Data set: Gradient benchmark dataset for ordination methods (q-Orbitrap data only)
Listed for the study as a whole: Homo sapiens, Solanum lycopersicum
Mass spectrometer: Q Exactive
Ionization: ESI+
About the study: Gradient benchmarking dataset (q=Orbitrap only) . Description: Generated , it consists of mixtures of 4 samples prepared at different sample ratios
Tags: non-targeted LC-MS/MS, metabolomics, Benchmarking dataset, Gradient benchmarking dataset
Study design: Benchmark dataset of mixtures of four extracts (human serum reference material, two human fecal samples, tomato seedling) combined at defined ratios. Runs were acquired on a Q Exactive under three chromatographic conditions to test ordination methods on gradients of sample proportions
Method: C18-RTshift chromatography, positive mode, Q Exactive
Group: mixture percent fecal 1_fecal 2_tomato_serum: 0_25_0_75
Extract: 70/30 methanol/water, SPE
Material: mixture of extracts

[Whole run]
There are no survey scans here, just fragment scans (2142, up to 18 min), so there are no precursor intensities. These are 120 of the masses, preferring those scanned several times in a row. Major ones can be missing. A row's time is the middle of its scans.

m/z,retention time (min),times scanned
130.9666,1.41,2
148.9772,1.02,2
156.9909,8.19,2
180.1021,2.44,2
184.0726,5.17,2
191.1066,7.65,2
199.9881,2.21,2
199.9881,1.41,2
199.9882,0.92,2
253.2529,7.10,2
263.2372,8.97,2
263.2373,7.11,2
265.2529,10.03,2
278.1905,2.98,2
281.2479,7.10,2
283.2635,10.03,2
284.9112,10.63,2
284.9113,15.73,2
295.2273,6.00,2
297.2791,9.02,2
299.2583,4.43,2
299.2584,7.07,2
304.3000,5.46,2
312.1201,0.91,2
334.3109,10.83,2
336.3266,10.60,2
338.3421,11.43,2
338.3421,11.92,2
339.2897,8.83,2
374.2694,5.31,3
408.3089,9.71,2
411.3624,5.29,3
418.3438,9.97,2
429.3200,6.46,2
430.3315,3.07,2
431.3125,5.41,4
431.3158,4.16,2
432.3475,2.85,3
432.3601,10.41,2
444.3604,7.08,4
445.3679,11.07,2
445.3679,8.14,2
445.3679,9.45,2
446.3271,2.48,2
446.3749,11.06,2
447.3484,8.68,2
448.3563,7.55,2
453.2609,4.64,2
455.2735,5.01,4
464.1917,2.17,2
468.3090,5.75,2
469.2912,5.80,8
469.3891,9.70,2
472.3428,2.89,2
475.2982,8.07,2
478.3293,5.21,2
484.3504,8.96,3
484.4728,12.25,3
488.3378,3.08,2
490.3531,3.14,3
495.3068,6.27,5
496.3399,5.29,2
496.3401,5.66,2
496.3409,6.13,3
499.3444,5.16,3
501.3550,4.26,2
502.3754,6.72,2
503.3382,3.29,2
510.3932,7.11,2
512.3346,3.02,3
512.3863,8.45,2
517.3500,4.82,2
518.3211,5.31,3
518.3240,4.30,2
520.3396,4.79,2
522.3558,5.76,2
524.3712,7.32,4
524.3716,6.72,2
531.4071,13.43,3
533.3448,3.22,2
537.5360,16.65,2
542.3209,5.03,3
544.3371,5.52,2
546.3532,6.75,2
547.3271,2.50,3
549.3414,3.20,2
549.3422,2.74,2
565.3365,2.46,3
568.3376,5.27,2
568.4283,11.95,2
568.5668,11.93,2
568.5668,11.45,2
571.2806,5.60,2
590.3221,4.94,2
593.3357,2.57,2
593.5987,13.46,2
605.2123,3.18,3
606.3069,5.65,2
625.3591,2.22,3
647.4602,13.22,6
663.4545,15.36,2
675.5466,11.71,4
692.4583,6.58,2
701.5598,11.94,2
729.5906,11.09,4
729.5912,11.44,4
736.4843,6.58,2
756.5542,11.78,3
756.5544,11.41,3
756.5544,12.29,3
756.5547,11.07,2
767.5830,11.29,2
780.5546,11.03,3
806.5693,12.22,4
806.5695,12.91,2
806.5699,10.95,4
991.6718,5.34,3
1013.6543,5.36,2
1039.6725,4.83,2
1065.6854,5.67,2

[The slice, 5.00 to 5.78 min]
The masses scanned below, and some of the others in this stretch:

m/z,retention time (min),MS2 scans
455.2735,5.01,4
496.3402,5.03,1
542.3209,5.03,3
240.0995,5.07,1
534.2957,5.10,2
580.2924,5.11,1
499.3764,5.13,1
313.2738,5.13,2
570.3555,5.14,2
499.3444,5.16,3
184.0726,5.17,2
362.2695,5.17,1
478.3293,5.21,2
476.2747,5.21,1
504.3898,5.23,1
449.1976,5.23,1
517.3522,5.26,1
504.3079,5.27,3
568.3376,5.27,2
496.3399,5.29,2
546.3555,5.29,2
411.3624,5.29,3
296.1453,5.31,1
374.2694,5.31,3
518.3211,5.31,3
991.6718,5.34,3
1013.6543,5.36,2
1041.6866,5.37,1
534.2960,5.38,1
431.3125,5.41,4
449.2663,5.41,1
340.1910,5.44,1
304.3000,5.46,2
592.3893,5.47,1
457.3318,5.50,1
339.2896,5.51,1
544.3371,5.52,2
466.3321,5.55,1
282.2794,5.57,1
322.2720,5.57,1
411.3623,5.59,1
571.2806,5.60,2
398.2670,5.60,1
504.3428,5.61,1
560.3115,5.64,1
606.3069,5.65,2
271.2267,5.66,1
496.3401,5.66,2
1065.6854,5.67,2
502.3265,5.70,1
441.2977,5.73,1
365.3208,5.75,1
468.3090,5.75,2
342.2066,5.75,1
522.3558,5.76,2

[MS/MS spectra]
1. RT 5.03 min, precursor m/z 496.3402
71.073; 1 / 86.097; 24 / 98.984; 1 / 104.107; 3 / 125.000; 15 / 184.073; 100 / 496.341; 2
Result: [M+H]+ of LPC 16:0, C24H50NO7P (rule-based lipid annotation).
Peak assignments: 496.341: precursor; 184.073: C5H15NO4P+; 125.000: C2H6O4P+; 86.097: C5H12N+

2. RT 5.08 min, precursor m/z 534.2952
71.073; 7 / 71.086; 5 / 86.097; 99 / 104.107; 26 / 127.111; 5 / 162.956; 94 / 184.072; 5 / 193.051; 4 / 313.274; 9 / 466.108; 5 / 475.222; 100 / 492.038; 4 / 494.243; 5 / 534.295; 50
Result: Comes out with scan 1, and the two masses fit one molecule, C24H50NO7P, as [M+H]+ there and [M+K]+ here. That would make the ion C24H50KNO7P+.
Peak assignments: 534.295: precursor; 475.222: C21H41KO7P+; 313.274: C19H37O3+; 162.956: C2H5KO4P+; 127.111: C8H15O+; 104.107: C5H14NO+; 86.097: C5H12N+; 71.086: C5H11+

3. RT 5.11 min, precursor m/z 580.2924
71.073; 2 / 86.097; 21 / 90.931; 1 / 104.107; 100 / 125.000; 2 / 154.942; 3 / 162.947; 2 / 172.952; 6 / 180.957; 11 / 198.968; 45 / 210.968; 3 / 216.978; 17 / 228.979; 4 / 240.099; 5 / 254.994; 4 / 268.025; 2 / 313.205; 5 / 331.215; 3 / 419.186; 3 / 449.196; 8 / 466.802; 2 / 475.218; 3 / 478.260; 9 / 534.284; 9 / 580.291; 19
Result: Fragments with one fitting formula: 104.107 C5H14NO+, 86.097 C5H12N+. Candidate ion formulas, none certain: C28H47NNaO8S+, score 0.30. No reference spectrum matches.

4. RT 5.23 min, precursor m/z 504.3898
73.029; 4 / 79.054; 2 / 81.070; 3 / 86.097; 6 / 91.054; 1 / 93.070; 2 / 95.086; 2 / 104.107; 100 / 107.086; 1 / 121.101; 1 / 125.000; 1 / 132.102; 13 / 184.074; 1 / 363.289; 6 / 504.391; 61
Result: Fragments with one fitting formula: 132.102 C6H14NO2+, 104.107 C5H14NO+, 86.097 C5H12N+. Candidate ion formulas, none certain: C27H54NO7+, score 0.88. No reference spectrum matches.

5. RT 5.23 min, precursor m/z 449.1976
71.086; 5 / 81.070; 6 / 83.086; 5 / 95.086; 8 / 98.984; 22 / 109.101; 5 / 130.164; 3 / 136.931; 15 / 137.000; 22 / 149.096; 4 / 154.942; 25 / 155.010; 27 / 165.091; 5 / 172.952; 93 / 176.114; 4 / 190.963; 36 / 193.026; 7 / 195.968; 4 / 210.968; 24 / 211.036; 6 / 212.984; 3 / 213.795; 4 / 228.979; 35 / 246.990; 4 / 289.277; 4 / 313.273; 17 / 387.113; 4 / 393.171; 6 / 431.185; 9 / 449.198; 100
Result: Fragments with one fitting formula: 109.101 C8H13+, 95.086 C7H11+, 83.086 C6H11+, 81.070 C6H9+. No formula scored well. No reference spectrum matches.

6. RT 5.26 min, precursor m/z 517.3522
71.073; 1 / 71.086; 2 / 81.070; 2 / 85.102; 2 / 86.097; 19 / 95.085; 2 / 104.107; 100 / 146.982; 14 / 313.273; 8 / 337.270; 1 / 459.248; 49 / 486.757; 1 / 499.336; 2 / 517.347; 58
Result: Fragments with one fitting formula: 104.107 C5H14NO+, 86.097 C5H12N+. No formula scored well. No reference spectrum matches.

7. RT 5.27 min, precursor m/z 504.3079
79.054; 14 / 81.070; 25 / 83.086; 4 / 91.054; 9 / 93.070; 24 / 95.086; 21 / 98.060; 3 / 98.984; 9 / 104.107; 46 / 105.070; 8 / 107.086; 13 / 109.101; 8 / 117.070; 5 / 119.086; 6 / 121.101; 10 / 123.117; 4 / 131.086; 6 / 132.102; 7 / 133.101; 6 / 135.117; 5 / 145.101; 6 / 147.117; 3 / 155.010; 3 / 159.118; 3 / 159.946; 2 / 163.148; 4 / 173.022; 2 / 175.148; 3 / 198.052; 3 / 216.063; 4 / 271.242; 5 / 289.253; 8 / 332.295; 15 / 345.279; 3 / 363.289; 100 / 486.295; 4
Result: Lipid: LPE 20:3 (C25H46NO7P, [M+H]+). The chain is known only by its carbons and double bonds.
Peak assignments: 363.289: C23H39O3+; 332.295: C22H38NO+; 289.253: C20H33O+; 271.242: C20H31+; 145.101: C11H13+; 135.117: C10H15+; 133.101: C10H13+; 132.102: C6H14NO2+; 131.086: C10H11+; 121.101: C9H13+; 119.086: C9H11+; 117.070: C9H9+; 109.101: C8H13+; 107.086: C8H11+; 105.070: C8H9+; 98.984: H4O4P+; 95.086: C7H11+; 93.070: C7H9+; 91.054: C7H7+; 81.070: C6H9+; 79.054: C6H7+

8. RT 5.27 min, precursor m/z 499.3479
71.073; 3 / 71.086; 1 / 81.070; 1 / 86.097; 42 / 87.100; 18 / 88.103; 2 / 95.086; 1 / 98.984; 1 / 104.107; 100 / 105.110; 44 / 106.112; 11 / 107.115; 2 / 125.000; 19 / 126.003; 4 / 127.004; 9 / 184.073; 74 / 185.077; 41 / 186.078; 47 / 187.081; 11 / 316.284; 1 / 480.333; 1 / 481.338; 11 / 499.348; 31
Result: Losses from the precursor: H2O to 481.338. Fragments with one fitting formula: 104.107 C5H14NO+, 86.097 C5H12N+. No formula scored well. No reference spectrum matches.

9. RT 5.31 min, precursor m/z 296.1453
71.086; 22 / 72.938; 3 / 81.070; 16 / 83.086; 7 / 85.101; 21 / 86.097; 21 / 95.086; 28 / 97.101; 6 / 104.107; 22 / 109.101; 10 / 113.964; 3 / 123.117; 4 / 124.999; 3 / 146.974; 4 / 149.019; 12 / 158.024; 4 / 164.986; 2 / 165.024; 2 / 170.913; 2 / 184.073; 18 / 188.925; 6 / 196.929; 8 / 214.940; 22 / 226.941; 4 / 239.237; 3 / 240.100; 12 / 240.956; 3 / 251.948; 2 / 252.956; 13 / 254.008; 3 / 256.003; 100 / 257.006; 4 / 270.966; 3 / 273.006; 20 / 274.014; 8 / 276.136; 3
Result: Fragments with one fitting formula: 109.101 C8H13+, 104.107 C5H14NO+, 97.101 C7H13+, 95.086 C7H11+, 86.097 C5H12N+, 85.101 C6H13+, 83.086 C6H11+, 81.070 C6H9+, 71.086 C5H11+. No formula scored well. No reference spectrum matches.

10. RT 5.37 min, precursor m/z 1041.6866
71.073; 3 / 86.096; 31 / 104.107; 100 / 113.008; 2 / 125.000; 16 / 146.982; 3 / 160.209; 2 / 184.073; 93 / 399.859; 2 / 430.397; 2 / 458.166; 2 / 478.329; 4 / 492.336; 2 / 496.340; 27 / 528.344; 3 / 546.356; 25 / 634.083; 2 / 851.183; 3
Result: Fragments with one fitting formula: 104.107 C5H14NO+, 86.096 C5H12N+. No formula scored well. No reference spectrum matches.

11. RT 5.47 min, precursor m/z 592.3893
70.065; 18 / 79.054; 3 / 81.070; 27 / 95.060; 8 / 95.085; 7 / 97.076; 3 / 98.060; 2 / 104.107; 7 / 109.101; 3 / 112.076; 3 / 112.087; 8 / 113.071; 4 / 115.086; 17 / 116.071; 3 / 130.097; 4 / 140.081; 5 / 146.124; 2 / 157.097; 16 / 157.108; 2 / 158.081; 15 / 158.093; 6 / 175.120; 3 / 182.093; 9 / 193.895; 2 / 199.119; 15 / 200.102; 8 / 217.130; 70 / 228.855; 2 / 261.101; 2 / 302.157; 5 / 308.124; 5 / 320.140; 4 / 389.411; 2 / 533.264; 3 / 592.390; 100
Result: Likely formula C31H53N5O4S ([M+H]+, ion C31H54N5O4S+). (p = 0.85).
Peak assignments: 592.390: precursor; 302.157: C18H24NOS+; 217.130: C8H17N4O3+; 200.102: C8H14N3O3+; 199.119: C8H15N4O2+; 182.093: C8H12N3O2+; 175.120: C6H15N4O2+; 158.093: C6H12N3O2+; 158.081: C7H12NO3+; 157.097: C7H13N2O2+; 140.081: C6H10N3O+; 130.097: C5H12N3O+; 116.071: C5H10NO2+; 115.086: C5H11N2O+; 113.071: C5H9N2O+; 112.087: C5H10N3+; 109.101: C8H13+; 104.107: C5H14NO+; 97.076: C5H9N2+; 95.085: C7H11+; 95.060: C5H7N2+; 81.070: C6H9+; 79.054: C6H7+; 70.065: C4H8N+
Possible structures for C31H53N5O4S [M+H]+ (probability): CC(=O)NC(CCCN=C(N)N)C(=O)NC(CSCC=C(C)CCC=C(C)CCC=C(C)CCC=C(C)C)C(=O)O (in silico): 18%; something else: 82%

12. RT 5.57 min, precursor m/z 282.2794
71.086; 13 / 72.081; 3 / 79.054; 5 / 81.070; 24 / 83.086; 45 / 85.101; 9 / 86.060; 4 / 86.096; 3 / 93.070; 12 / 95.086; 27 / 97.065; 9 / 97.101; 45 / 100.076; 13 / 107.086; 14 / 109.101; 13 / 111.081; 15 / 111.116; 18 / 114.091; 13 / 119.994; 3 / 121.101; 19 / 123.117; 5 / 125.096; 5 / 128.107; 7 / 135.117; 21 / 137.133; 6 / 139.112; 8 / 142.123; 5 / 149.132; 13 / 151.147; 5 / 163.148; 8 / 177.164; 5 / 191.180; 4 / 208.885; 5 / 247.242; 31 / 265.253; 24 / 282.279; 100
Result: A weak lead: FA 18:1 amide, C18H35NO, [M+H]+. (p = 0.52).
Peak assignments: 282.279: precursor; 265.253: C18H33O+; 247.242: C18H31+; 151.147: C11H19+; 149.132: C11H17+; 142.123: C8H16NO+; 139.112: C9H15O+; 137.133: C10H17+; 135.117: C10H15+; 128.107: C7H14NO+; 125.096: C8H13O+; 123.117: C9H15+; 121.101: C9H13+; 114.091: C6H12NO+; 111.116: C8H15+; 111.081: C7H11O+; 109.101: C8H13+; 107.086: C8H11+; 100.076: C5H10NO+; 97.101: C7H13+; 97.065: C6H9O+; 95.086: C7H11+; 93.070: C7H9+; 86.096: C5H12N+; 86.060: C4H8NO+; 85.101: C6H13+; 83.086: C6H11+; 81.070: C6H9+; 79.054: C6H7+; 72.081: C4H10N+; 71.086: C5H11+

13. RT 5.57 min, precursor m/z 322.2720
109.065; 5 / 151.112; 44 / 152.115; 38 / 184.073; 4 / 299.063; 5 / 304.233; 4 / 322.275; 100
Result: Best ion formula, uncertain: C20H36NO2+. (p = 0.72).
Peak assignments: 322.275: precursor; 151.112: C10H15O+; 109.065: C7H9O+

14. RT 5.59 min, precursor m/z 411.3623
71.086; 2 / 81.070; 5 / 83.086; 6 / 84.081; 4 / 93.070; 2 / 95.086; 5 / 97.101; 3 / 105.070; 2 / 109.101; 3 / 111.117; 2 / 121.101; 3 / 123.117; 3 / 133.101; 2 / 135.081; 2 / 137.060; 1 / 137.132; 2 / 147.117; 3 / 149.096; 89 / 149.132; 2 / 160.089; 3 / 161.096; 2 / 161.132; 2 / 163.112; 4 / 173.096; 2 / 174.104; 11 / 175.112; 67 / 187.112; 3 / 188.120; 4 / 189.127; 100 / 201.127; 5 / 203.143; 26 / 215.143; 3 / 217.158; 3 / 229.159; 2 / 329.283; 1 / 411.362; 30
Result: [M+H]+ of C29H46O; a weak lead is CC(C)=CCCC(C)CCCC(C)=CCCC1(C)CCc2cc(C)c(C)c(C)c2O1 or something close to it. (p = 0.51). Likely class: Prenol lipids.
Peak assignments: 411.362: precursor; 203.143: C14H19O+; 201.127: C14H17O+; 189.127: C13H17O+; 175.112: C12H15O+; 174.104: C12H14O+•; 149.096: C10H13O+; 95.086: C7H11+; 83.086: C6H11+; 81.070: C6H9+
Possible structures (probability): CC(C)=CCCC(C)CCCC(C)=CCCC1(C)CCc2cc(C)c(C)c(C)c2O1 as [M+H]+: 9%; CC(C)=CCCC(C)CCCC(C)CCCC1(C)CCc2c(C)c(O)c(C)c(C)c2O1 as [M+H-H2O]+: 6%; CC(C)=CCCC(C)CCCC(C)=CCCC1(C)CCc2c(C)cc(C)c(C)c2O1 as [M+H]+ (in silico): 3%; something else: 82%

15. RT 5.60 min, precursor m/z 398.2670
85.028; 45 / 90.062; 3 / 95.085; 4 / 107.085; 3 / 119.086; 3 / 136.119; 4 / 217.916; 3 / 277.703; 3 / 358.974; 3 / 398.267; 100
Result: Likely formula C23H37NO3 ([M+Na]+, ion C23H37NNaO3+). (p = 0.87). Likely class: Phenols. This ion alone may not settle the call.
Peak assignments: 398.267: precursor; 119.086: C9H11+; 107.085: C8H11+; 95.085: C7H11+; 85.028: C4H5O2+

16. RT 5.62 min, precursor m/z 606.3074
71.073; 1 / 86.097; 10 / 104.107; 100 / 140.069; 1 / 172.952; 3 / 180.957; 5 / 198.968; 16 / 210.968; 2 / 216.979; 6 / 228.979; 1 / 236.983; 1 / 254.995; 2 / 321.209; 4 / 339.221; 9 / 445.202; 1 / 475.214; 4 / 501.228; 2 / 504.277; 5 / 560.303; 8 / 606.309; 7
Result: Fragments with one fitting formula: 104.107 C5H14NO+, 86.097 C5H12N+. No formula scored well. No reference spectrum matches.

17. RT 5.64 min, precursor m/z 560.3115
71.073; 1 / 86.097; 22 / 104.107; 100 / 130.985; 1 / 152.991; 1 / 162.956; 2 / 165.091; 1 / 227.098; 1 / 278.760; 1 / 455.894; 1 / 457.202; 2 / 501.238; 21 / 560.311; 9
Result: Probably LPC 18:1, C26H52NO7P, as [M+K]+. (p = 0.89).
Peak assignments: 560.311: precursor; 501.238: C23H43KO7P+; 104.107: C5H14NO+; 86.097: C5H12N+

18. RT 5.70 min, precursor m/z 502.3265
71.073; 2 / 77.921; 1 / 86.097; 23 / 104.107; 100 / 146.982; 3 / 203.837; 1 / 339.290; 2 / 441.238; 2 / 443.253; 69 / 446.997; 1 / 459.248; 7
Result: Likely formula C24H50NO6P ([M+Na]+, ion C24H50NNaO6P+). (p = 1.00). Likely class: Glycerophospholipids.
Peak assignments: 443.253: C21H41NaO6P+; 104.107: C5H14NO+; 86.097: C5H12N+

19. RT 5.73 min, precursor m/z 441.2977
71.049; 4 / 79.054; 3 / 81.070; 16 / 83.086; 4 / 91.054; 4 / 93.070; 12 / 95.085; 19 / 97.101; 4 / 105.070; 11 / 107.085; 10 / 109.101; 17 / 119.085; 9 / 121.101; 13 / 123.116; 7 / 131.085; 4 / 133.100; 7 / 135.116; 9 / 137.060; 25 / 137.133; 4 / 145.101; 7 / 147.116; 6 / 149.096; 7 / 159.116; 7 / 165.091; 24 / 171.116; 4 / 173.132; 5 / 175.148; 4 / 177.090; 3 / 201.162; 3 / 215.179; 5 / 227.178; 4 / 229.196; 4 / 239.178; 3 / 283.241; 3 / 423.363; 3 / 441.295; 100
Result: [M+Na]+ of C26H42O4; a weak lead is Maxacalcitol, C=C1C(=CC=C2CCCC3(C)C2CCC3C(C)OCCC(C)(C)O)CC(O)CC1O or something close to it. (p = 0.65).
Peak assignments: 441.295: precursor; 283.241: C21H31+; 229.196: C17H25+; 215.179: C16H23+; 177.090: C11H13O2+; 175.148: C13H19+; 173.132: C13H17+; 165.091: C10H13O2+; 159.116: C12H15+; 149.096: C10H13O+; 147.116: C11H15+; 145.101: C11H13+; 137.133: C10H17+; 137.060: C8H9O2+; 135.116: C10H15+; 133.100: C10H13+; 131.085: C10H11+; 123.116: C9H15+; 121.101: C9H13+; 119.085: C9H11+; 109.101: C8H13+; 107.085: C8H11+; 105.070: C8H9+; 97.101: C7H13+; 95.085: C7H11+; 93.070: C7H9+; 91.054: C7H7+; 83.086: C6H11+; 81.070: C6H9+; 79.054: C6H7+; 71.049: C4H7O+
Possible structures for C26H42O4 [M+Na]+ (probability): Maxacalcitol, C=C1C(=CC=C2CCCC3(C)C2CCC3C(C)OCCC(C)(C)O)CC(O)CC1O: 28%; CCC1C(=O)C2C3CCC(C(C)CCC(=O)O)C3(C)CCC2C2(C)CCC(O)CC12: 9%; C=C1C(=CC=C2CCCC3(C)C2CCC3C(C)COCC(C)(C)O)CC(O)CC1O: 5%; CC1OC(O)C2C1C(O)CC1C3(C)CCC4C(C)(C)CCCC4(C)C3CC(=O)C21C: 4%; something else: 54%

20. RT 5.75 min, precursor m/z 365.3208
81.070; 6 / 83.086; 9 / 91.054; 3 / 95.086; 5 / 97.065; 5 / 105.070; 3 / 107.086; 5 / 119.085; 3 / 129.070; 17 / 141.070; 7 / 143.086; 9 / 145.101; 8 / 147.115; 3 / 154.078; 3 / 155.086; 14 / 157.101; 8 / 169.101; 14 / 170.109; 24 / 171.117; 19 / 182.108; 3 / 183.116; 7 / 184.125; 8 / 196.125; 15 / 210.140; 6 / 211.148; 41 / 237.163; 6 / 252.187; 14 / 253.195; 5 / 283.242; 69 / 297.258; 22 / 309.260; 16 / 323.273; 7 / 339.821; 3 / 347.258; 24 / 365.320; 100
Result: Best ion formula, uncertain: C27H41+. (p = 0.75).
Peak assignments: 365.320: precursor; 323.273: C24H35+; 297.258: C22H33+; 283.242: C21H31+; 253.195: C19H25+; 252.187: C19H24+•; 237.163: C18H21+; 211.148: C16H19+; 196.125: C15H16+•; 184.125: C14H16+•; 183.116: C14H15+; 171.117: C13H15+; 170.109: C13H14+•; 169.101: C13H13+; 157.101: C12H13+; 155.086: C12H11+; 145.101: C11H13+; 143.086: C11H11+; 141.070: C11H9+; 129.070: C10H9+; 119.085: C9H11+; 107.086: C8H11+; 105.070: C8H9+; 95.086: C7H11+; 91.054: C7H7+; 83.086: C6H11+; 81.070: C6H9+
Possible structures (probability): Cc1cc2c(c3c1C(C(C)CCCC(C)C)CC3)CCC1CC(O)CCC21C as [M+H-H2O]+: 9%; Cc1c2c(cc3c1CCC1(C)C3CCC1C(C)CCCC(C)C)C=CCC2 as [M+H]+: 5%; something else: 86%

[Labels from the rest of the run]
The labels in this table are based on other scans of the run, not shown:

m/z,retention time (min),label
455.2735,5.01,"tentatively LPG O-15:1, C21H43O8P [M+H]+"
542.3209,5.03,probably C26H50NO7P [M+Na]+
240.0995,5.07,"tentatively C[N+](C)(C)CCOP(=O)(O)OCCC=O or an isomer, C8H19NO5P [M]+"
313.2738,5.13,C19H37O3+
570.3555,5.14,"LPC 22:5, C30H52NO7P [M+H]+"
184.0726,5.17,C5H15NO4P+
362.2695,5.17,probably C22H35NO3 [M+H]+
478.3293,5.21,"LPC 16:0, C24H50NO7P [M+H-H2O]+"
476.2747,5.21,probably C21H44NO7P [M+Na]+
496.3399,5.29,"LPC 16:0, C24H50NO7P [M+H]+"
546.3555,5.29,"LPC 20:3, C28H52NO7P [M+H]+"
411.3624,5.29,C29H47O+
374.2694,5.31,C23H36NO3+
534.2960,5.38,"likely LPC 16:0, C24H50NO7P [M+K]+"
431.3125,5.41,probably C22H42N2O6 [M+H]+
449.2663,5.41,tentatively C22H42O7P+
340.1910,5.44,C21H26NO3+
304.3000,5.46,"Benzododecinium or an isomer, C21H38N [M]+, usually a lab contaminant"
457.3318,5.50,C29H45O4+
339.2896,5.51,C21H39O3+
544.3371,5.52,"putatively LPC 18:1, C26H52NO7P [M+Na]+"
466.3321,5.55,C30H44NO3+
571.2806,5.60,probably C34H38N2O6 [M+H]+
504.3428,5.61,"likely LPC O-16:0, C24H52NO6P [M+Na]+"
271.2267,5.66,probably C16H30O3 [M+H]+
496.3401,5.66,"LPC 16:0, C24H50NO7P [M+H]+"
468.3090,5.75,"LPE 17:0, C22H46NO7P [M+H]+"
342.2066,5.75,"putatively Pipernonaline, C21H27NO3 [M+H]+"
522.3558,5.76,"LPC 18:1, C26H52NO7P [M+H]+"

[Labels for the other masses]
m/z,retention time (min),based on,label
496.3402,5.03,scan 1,"LPC 16:0, C24H50NO7P [M+H]+"
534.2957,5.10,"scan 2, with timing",probably [M+K]+ of the molecule that gives 496.3402 (LPC 16:0)
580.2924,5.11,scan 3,unknown
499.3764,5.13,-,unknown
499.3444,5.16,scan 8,unknown
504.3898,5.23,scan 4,unknown
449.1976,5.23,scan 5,unknown
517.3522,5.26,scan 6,unknown
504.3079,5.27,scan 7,"LPE 20:3, C25H46NO7P [M+H]+"
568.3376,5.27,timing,probably [M+Na]+ of the molecule that gives 546.3555 (LPC 20:3)
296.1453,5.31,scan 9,unknown
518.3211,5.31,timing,probably [M+Na]+ of the molecule that gives 496.3399 (LPC 16:0)
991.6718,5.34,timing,probably [2M+H]+ of the molecule that gives 496.3399 (LPC 16:0)
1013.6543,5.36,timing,probably [2M+Na]+ of the molecule that gives 496.3399 (LPC 16:0)
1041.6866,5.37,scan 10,unknown
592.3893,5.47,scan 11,probably C31H53N5O4S [M+H]+
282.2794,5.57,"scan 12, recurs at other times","tentatively FA 18:1 amide, C18H35NO [M+H]+, usually a lab contaminant (perhaps background, or a peak's tail)"
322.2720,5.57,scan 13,tentatively C20H36NO2+
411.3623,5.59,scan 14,"tentatively CC(C)=CCCC(C)CCCC(C)=CCCC1(C)CCc2cc(C)c(C)c(C)c2O1 or an isomer, C29H46O [M+H]+"
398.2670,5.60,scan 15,probably C23H37NO3 [M+Na]+
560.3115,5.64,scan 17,"likely LPC 18:1, C26H52NO7P [M+K]+"
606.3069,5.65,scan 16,unknown
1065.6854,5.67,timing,probably [2M+Na]+ of the molecule that gives 560.3115 (likely LPC 18:1)
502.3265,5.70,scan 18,probably C24H50NO6P [M+Na]+
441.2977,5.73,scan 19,"tentatively Maxacalcitol or an isomer, C26H42O4 [M+Na]+"
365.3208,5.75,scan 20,tentatively C27H41+

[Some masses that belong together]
- At 5.03 min, 2 masses probably come from one molecule, LPC 16:0 (C24H50NO7P): 496.3402 [M+H]+ and 534.2957 [M+K]+.
- At 5.29 min, 4 masses probably come from one molecule, LPC 16:0 (C24H50NO7P): 496.3399 [M+H]+, 518.3211 [M+Na]+, 991.6718 [2M+H]+ and 1013.6543 [2M+Na]+.
- At 5.29 min, 2 masses probably come from one molecule, LPC 20:3 (C28H52NO7P): 546.3555 [M+H]+ and 568.3376 [M+Na]+.
- At 5.64 min, 2 masses probably come from one molecule, likely LPC 18:1 (C26H52NO7P): 560.3115 [M+K]+ and 1065.6854 [2M+Na]+.